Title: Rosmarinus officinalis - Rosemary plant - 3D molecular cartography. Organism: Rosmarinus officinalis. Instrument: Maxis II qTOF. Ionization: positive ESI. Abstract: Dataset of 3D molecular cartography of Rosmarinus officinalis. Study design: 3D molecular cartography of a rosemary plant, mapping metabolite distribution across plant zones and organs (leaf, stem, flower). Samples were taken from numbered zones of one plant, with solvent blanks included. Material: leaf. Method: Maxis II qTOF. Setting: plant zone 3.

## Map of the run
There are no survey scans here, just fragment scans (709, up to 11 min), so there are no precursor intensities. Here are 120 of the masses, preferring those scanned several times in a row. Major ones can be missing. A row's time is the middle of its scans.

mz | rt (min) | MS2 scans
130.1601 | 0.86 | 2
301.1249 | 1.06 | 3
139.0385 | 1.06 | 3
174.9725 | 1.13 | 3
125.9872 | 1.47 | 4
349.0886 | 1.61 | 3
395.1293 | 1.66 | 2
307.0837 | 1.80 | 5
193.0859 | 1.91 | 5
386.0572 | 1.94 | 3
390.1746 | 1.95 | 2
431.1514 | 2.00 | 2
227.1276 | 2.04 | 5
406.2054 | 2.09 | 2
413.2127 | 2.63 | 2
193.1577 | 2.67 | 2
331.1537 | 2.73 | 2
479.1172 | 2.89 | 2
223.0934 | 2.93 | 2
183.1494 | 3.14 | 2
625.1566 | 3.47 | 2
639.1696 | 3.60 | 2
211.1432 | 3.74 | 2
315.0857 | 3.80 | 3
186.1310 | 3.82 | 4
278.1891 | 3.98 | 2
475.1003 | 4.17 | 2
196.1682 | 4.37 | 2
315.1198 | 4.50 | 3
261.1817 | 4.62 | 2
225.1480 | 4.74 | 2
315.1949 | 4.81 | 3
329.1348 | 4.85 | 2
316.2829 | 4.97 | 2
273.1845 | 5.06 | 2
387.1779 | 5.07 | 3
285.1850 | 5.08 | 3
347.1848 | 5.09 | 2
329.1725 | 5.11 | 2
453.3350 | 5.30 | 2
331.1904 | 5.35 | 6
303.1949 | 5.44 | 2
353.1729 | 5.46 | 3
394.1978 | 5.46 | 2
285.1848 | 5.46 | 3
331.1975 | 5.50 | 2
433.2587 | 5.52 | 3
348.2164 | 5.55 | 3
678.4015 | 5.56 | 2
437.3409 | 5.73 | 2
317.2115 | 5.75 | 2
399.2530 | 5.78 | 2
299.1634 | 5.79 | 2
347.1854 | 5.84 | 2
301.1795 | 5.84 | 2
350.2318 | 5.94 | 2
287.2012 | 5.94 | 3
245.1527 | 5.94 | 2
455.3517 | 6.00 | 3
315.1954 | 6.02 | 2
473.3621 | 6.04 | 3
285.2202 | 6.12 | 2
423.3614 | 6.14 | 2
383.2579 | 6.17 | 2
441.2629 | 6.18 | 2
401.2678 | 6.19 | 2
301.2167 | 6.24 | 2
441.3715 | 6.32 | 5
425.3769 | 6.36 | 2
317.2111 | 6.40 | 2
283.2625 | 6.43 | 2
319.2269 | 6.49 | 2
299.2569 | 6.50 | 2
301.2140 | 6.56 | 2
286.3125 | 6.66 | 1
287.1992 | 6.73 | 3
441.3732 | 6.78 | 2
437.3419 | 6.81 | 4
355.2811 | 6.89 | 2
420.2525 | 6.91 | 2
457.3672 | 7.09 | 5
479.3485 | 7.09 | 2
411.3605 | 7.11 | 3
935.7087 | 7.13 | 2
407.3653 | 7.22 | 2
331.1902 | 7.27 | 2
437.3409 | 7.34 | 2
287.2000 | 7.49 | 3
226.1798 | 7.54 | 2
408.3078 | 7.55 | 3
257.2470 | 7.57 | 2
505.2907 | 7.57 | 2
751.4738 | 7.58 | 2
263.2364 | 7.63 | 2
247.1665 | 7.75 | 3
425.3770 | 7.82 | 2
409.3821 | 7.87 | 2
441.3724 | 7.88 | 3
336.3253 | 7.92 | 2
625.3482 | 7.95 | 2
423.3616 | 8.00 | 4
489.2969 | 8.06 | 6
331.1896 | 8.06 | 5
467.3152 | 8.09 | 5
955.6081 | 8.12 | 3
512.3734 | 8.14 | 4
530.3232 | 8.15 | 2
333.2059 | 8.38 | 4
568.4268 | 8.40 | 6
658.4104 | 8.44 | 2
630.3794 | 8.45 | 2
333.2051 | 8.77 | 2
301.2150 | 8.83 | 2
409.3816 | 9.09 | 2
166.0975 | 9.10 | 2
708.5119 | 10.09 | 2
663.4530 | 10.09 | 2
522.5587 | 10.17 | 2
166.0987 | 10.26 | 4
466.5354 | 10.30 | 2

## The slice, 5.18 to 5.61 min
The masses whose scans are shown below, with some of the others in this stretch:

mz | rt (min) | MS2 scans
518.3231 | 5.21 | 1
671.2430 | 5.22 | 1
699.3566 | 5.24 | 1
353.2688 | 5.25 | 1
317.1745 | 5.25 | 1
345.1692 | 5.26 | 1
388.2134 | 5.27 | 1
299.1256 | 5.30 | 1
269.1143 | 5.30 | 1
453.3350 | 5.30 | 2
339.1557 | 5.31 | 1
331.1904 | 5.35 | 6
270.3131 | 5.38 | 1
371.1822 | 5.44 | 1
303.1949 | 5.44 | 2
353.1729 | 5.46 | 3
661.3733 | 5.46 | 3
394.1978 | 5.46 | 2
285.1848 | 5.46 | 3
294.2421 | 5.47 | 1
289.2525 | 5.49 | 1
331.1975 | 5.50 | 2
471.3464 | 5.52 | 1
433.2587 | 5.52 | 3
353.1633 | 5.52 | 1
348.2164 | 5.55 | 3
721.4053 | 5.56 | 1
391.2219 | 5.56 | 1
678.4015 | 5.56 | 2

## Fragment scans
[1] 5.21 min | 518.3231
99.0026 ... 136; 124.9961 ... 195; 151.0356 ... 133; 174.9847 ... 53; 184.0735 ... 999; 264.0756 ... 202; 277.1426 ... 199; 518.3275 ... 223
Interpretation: Probably LPC 18:3, C26H48NO7P, as [M+H]+.
Annotated peaks: m/z 518.3275 precursor; m/z 277.1426 C16H21O4+; m/z 184.0735 C5H15NO4P+

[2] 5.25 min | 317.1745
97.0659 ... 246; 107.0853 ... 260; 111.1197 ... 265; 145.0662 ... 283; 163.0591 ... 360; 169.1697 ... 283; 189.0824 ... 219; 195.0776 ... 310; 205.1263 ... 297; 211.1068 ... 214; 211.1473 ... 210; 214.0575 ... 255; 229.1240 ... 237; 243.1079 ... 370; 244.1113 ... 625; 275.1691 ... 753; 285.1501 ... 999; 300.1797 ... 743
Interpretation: Ion formula probably C19H25O4+. Possibly formed in the source. Much of the strong signal is not assigned to this ion.

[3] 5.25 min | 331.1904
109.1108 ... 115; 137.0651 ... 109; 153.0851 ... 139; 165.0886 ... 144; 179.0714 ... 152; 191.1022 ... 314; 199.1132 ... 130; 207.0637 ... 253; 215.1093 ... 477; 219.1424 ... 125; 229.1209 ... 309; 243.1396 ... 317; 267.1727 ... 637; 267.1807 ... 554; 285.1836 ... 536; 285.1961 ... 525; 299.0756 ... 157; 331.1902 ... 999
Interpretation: Tentatively Carnosol, CC(C)c1cc2c(c(O)c1O)C13CCCC(C)(C)C1CC2OC3=O or a related isomer (C20H26O4, [M+H]+).

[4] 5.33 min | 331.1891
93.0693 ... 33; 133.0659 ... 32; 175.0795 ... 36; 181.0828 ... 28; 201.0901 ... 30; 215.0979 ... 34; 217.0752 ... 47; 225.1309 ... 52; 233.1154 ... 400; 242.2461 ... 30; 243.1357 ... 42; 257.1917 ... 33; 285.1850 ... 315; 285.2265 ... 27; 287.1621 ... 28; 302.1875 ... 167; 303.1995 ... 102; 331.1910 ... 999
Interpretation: The ion is C20H27O4+.
Candidates for C20H26O4 [M+H]+, with the chance of each: 11% Carnosol, CC(C)c1cc2c(c(O)c1O)C13CCCC(C)(C)C1CC2OC3=O; 89% something else
Annotated peaks: m/z 331.1910 precursor; m/z 302.1875 C19H26O3+•; m/z 287.1621 C18H23O3+ loss of C2H4O; m/z 285.1850 C19H25O2+ loss of CH2O2; m/z 233.1154 C14H17O3+ loss of C6H10O; m/z 201.0901 C13H13O2+; m/z 93.0693 C7H9+

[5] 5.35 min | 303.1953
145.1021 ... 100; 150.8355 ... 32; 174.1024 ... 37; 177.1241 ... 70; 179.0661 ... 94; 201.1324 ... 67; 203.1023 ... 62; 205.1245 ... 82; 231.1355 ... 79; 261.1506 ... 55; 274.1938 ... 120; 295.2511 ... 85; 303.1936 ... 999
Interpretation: Ion formula probably C19H27O3+. This scan alone may not settle the call.

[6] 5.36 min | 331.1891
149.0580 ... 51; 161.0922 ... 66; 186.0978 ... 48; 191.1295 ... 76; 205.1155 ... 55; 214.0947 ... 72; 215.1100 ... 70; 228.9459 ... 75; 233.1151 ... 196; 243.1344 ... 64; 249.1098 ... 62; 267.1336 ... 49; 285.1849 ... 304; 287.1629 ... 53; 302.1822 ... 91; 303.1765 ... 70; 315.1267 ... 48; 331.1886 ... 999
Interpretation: [M+H]+ of C20H26O4; best candidate, uncertain: Carnosol, CC(C)c1cc2c(c(O)c1O)C13CCCC(C)(C)C1CC2OC3=O.

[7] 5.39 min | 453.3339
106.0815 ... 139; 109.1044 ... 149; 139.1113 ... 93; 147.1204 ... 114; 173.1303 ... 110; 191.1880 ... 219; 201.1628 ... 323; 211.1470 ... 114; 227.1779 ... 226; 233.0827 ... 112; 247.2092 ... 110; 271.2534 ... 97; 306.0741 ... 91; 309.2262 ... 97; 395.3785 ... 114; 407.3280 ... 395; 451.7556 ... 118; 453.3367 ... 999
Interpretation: Ion formula probably C30H45O3+. This scan alone may not settle the call.

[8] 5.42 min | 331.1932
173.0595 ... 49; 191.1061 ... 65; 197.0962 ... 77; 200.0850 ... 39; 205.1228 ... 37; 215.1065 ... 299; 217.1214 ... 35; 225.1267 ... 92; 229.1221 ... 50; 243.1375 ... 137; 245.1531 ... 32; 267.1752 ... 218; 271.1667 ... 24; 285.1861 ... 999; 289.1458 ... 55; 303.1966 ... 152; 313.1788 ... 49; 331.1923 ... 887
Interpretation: Precursor loses CO to 303.1966, CH2O2 to 285.1861. No formula scored well. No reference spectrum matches.

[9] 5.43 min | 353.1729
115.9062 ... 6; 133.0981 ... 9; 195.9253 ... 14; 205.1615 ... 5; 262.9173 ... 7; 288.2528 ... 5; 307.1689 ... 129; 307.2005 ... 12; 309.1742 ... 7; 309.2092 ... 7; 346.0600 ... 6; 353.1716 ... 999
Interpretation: Ion formula probably C20H26NaO4+. This scan alone may not settle the call.

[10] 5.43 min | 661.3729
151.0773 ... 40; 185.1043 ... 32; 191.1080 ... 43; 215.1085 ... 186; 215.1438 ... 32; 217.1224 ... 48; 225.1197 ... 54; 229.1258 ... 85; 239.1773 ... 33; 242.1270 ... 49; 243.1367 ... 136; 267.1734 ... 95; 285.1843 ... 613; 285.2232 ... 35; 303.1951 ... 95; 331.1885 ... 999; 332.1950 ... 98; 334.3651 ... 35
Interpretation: The ion is C40H53O8+. Class: Prenol lipids.
Annotated peaks: m/z 331.1885 C20H27O4+; m/z 303.1951 C19H27O3+; m/z 285.1843 C19H25O2+; m/z 267.1734 C19H23O+; m/z 243.1367 C16H19O2+; m/z 217.1224 C14H17O2+

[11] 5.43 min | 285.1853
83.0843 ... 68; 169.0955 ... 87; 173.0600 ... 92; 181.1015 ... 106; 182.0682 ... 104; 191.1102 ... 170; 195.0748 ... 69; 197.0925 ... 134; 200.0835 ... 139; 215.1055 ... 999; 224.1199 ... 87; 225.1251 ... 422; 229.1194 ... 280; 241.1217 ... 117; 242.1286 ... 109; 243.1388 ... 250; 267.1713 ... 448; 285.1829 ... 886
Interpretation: The ion is C19H25O2+.
Annotated peaks: m/z 285.1829 precursor; m/z 243.1388 C16H19O2+ loss of C3H6; m/z 242.1286 C16H18O2+•; m/z 241.1217 C16H17O2+ loss of C3H8; m/z 215.1055 C14H15O2+ loss of C5H10; m/z 200.0835 C13H12O2+•; m/z 181.1015 C14H13+; m/z 173.0600 C11H9O2+; m/z 83.0843 C6H11+

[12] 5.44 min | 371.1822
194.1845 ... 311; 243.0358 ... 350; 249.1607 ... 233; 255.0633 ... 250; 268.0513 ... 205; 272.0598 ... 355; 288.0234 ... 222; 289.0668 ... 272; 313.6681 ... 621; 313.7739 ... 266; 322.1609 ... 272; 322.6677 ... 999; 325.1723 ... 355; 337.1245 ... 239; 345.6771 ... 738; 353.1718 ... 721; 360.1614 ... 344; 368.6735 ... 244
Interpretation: Ion formula probably C20H28NaO5+. This scan alone may not settle the call. Much of the strong signal is not assigned to this ion.

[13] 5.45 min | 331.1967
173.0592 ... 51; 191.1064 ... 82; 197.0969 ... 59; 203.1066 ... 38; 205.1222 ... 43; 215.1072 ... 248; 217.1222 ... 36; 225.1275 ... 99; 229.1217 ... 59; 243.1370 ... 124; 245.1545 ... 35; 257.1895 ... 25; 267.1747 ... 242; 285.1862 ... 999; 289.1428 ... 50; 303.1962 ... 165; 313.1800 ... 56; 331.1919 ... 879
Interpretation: Probably not a sample metabolite as such: calcium adduct ion, CaC16H35O2S+.

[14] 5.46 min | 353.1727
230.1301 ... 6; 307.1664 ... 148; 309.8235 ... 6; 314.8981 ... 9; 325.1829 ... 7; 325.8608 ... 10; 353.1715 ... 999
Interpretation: Ion formula probably C20H26NaO4+.
Annotated peaks: m/z 353.1715 precursor; m/z 307.1664 C19H24NaO2+ loss of CH2O2

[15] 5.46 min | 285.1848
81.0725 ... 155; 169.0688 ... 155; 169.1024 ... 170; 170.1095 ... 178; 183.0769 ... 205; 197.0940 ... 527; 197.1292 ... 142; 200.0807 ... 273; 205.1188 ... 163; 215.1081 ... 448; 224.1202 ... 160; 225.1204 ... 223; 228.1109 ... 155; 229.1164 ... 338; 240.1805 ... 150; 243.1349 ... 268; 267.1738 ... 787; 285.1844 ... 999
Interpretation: The ion is C19H25O2+. Much of the strong signal is not assigned to this ion.

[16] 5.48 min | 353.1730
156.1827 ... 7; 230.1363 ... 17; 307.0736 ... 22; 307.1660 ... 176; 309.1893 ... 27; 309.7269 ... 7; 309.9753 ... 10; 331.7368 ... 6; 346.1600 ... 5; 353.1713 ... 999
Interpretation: Ion formula probably C20H26NaO4+. This scan alone may not settle the call.
Annotated peaks: m/z 353.1713 precursor; m/z 307.1660 C19H24NaO2+ loss of CH2O2

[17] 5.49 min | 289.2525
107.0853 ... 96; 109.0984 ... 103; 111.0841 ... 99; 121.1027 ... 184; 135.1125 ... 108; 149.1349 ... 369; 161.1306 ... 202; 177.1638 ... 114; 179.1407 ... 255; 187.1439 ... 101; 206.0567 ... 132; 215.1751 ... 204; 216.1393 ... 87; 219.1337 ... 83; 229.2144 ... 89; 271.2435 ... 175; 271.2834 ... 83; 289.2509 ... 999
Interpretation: The ion is C20H33O+. Much of the strong signal is not assigned to this ion.

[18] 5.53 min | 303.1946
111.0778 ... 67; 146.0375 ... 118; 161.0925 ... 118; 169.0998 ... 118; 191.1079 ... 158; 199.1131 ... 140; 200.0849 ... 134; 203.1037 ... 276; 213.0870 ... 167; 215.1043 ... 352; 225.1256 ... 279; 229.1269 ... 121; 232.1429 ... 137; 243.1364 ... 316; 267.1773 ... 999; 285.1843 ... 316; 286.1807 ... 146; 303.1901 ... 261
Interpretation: Ion C19H27O3+, likely [M+H]+ of C19H26O3; structure open.

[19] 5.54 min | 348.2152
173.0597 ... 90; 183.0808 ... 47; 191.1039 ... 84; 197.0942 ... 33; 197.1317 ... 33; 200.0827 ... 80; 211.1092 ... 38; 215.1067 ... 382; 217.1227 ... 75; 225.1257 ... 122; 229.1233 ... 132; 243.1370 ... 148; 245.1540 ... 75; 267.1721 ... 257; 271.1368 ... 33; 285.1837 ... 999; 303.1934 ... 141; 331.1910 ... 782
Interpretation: [M+NH4]+ of C20H26O4; probably Carnosol, CC(C)c1cc2c(c(O)c1O)C13CCCC(C)(C)C1CC2OC3=O or a near isomer.
Candidates for C20H26O4 [M+NH4]+, with the chance of each: 49% Carnosol, CC(C)c1cc2c(c(O)c1O)C13CCCC(C)(C)C1CC2OC3=O; 12% CC(C)c1cc(O)c2c(c1O)C1CC3C(C)(C)CCCC23C(=O)O1; 5% CC(C)c1c(O)cc2c(c1O)C1CC3C(C)(C)CCCC23C(=O)O1; 34% something else
Annotated peaks: m/z 331.1910 C20H27O4+ loss of NH3; m/z 303.1934 C19H27O3+ loss of CH3NO; m/z 285.1837 C19H25O2+ loss of CH5NO2; m/z 267.1721 C19H23O+; m/z 245.1540 C16H21O2+; m/z 243.1370 C16H19O2+; m/z 217.1227 C14H17O2+; m/z 215.1067 C14H15O2+; m/z 183.0808 C13H11O+; m/z 173.0597 C11H9O2+

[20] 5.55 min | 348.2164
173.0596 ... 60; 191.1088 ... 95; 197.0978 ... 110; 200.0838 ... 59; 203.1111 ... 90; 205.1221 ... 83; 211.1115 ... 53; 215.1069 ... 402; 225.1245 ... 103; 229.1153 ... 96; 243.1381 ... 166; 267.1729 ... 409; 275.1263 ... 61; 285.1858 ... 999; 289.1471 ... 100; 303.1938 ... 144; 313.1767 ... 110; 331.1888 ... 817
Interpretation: The ion is C20H30NO4+.
Annotated peaks: m/z 331.1888 C20H27O4+ loss of NH3; m/z 303.1938 C19H27O3+ loss of CH3NO; m/z 285.1858 C19H25O2+ loss of CH5NO2; m/z 275.1263 C16H19O4+ loss of C4H11N; m/z 267.1729 C19H23O+; m/z 243.1381 C16H19O2+; m/z 215.1069 C14H15O2+; m/z 205.1221 C13H17O2+; m/z 173.0596 C11H9O2+

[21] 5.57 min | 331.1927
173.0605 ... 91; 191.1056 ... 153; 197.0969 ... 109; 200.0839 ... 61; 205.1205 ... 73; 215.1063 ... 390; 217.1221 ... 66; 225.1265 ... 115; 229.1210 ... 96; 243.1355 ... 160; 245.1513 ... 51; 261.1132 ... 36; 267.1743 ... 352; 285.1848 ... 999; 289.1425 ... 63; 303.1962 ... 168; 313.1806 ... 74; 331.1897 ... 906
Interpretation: Tentatively Carnosol, CC(C)c1cc2c(c(O)c1O)C13CCCC(C)(C)C1CC2OC3=O or a related isomer (C20H26O4, [M+H]+). Class: Prenol lipids.
Candidates for C20H26O4 [M+H]+, with the chance of each: 27% Carnosol, CC(C)c1cc2c(c(O)c1O)C13CCCC(C)(C)C1CC2OC3=O; 6% CC(C)c1cc(O)c2c(c1O)C1CC3C(C)(C)CCCC23C(=O)O1; 5% CC(C)c1cc2c(c(O)c1O)C1C3CCC(C)(C)C1CC2OC3=O; 4% CC(C)c1cc2c(c(O)c1O)C1(C(=O)O)CCCC3(C)CC31CC2; 58% something else
Annotated peaks: m/z 331.1897 precursor; m/z 313.1806 C20H25O3+ loss of H2O; m/z 303.1962 C19H27O3+ loss of CO; m/z 289.1425 C17H21O4+ loss of C3H6; m/z 285.1848 C19H25O2+ loss of CH2O2; m/z 267.1743 C19H23O+ loss of CH2O2 + H2O; m/z 229.1210 C15H17O2+; m/z 225.1265 C16H17O+; m/z 217.1221 C14H17O2+; m/z 215.1063 C14H15O2+; m/z 205.1205 C13H17O2+; m/z 191.1056 C12H15O2+

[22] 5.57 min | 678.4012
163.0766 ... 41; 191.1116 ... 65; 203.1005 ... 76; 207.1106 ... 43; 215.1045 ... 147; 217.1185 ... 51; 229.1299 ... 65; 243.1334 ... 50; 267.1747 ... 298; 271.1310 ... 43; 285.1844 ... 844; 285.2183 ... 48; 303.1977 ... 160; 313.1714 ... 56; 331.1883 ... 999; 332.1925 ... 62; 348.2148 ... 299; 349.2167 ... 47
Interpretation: Comes out with scan 19, and the two masses fit one molecule, C20H26O4, as [M+NH4]+ there and [2M+NH4]+ here. So this ion is probably C40H56NO8+.
Annotated peaks: m/z 348.2148 C20H30NO4+; m/z 331.1883 C20H27O4+; m/z 303.1977 C22H25N+•; m/z 285.1844 C19H25O2+; m/z 271.1310 C17H19O3+; m/z 267.1747 C19H23O+

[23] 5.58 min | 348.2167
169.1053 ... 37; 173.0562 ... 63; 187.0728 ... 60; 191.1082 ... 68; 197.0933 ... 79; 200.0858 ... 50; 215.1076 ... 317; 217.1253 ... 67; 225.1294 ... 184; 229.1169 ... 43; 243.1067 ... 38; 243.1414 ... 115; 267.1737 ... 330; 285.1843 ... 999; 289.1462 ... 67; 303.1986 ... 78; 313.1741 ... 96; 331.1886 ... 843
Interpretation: The ion is C20H30NO4+. This ion alone may not settle the call.
Annotated peaks: m/z 331.1886 C20H27O4+ loss of NH3; m/z 285.1843 C19H25O2+ loss of CH5NO2; m/z 267.1737 C19H23O+

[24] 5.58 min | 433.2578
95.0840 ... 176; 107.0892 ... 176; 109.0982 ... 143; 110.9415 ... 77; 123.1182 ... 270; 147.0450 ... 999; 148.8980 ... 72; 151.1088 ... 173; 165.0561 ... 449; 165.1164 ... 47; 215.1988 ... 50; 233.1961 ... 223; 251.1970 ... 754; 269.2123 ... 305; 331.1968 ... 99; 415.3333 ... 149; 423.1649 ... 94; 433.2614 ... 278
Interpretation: Ion formula probably C25H37O6+. This scan alone may not settle the call.

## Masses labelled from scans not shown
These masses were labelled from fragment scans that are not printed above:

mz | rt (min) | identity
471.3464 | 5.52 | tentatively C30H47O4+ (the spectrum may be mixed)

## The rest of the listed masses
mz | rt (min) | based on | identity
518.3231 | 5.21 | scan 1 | likely LPC 18:3, C26H48NO7P [M+H]+
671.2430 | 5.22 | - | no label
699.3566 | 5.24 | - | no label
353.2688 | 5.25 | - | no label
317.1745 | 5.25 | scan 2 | tentatively C19H25O4+ (the spectrum may be mixed)
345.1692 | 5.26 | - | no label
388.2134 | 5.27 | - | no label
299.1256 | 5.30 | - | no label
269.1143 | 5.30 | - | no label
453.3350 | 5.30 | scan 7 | tentatively C30H45O3+
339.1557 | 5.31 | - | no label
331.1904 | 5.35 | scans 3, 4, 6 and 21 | tentatively Carnosol or an isomer, C20H26O4 [M+H]+
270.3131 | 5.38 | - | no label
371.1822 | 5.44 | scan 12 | tentatively C20H28NaO5+ (the spectrum may be mixed)
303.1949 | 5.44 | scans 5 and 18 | probably C19H26O3 [M+H]+
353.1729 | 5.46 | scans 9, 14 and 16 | tentatively C20H26NaO4+
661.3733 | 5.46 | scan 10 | C40H53O8+
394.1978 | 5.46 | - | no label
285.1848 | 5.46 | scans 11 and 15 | C19H25O2+
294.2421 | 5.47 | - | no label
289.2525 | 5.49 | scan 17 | probably C20H33O+ (the spectrum may be mixed)
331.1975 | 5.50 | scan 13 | probably a calcium adduct ion
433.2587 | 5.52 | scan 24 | tentatively C25H37O6+
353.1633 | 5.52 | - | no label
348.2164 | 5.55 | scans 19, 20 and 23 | likely Carnosol or an isomer, C20H26O4 [M+NH4]+
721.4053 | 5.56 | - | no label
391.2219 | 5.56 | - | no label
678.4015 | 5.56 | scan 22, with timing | probably [2M+NH4]+ of the molecule that gives 348.2164 (likely Carnosol or an isomer)

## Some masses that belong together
- At 5.55 min, 2 masses probably come from one molecule, likely Carnosol or an isomer (C20H26O4): 348.2164 [M+NH4]+ and 678.4015 [2M+NH4]+.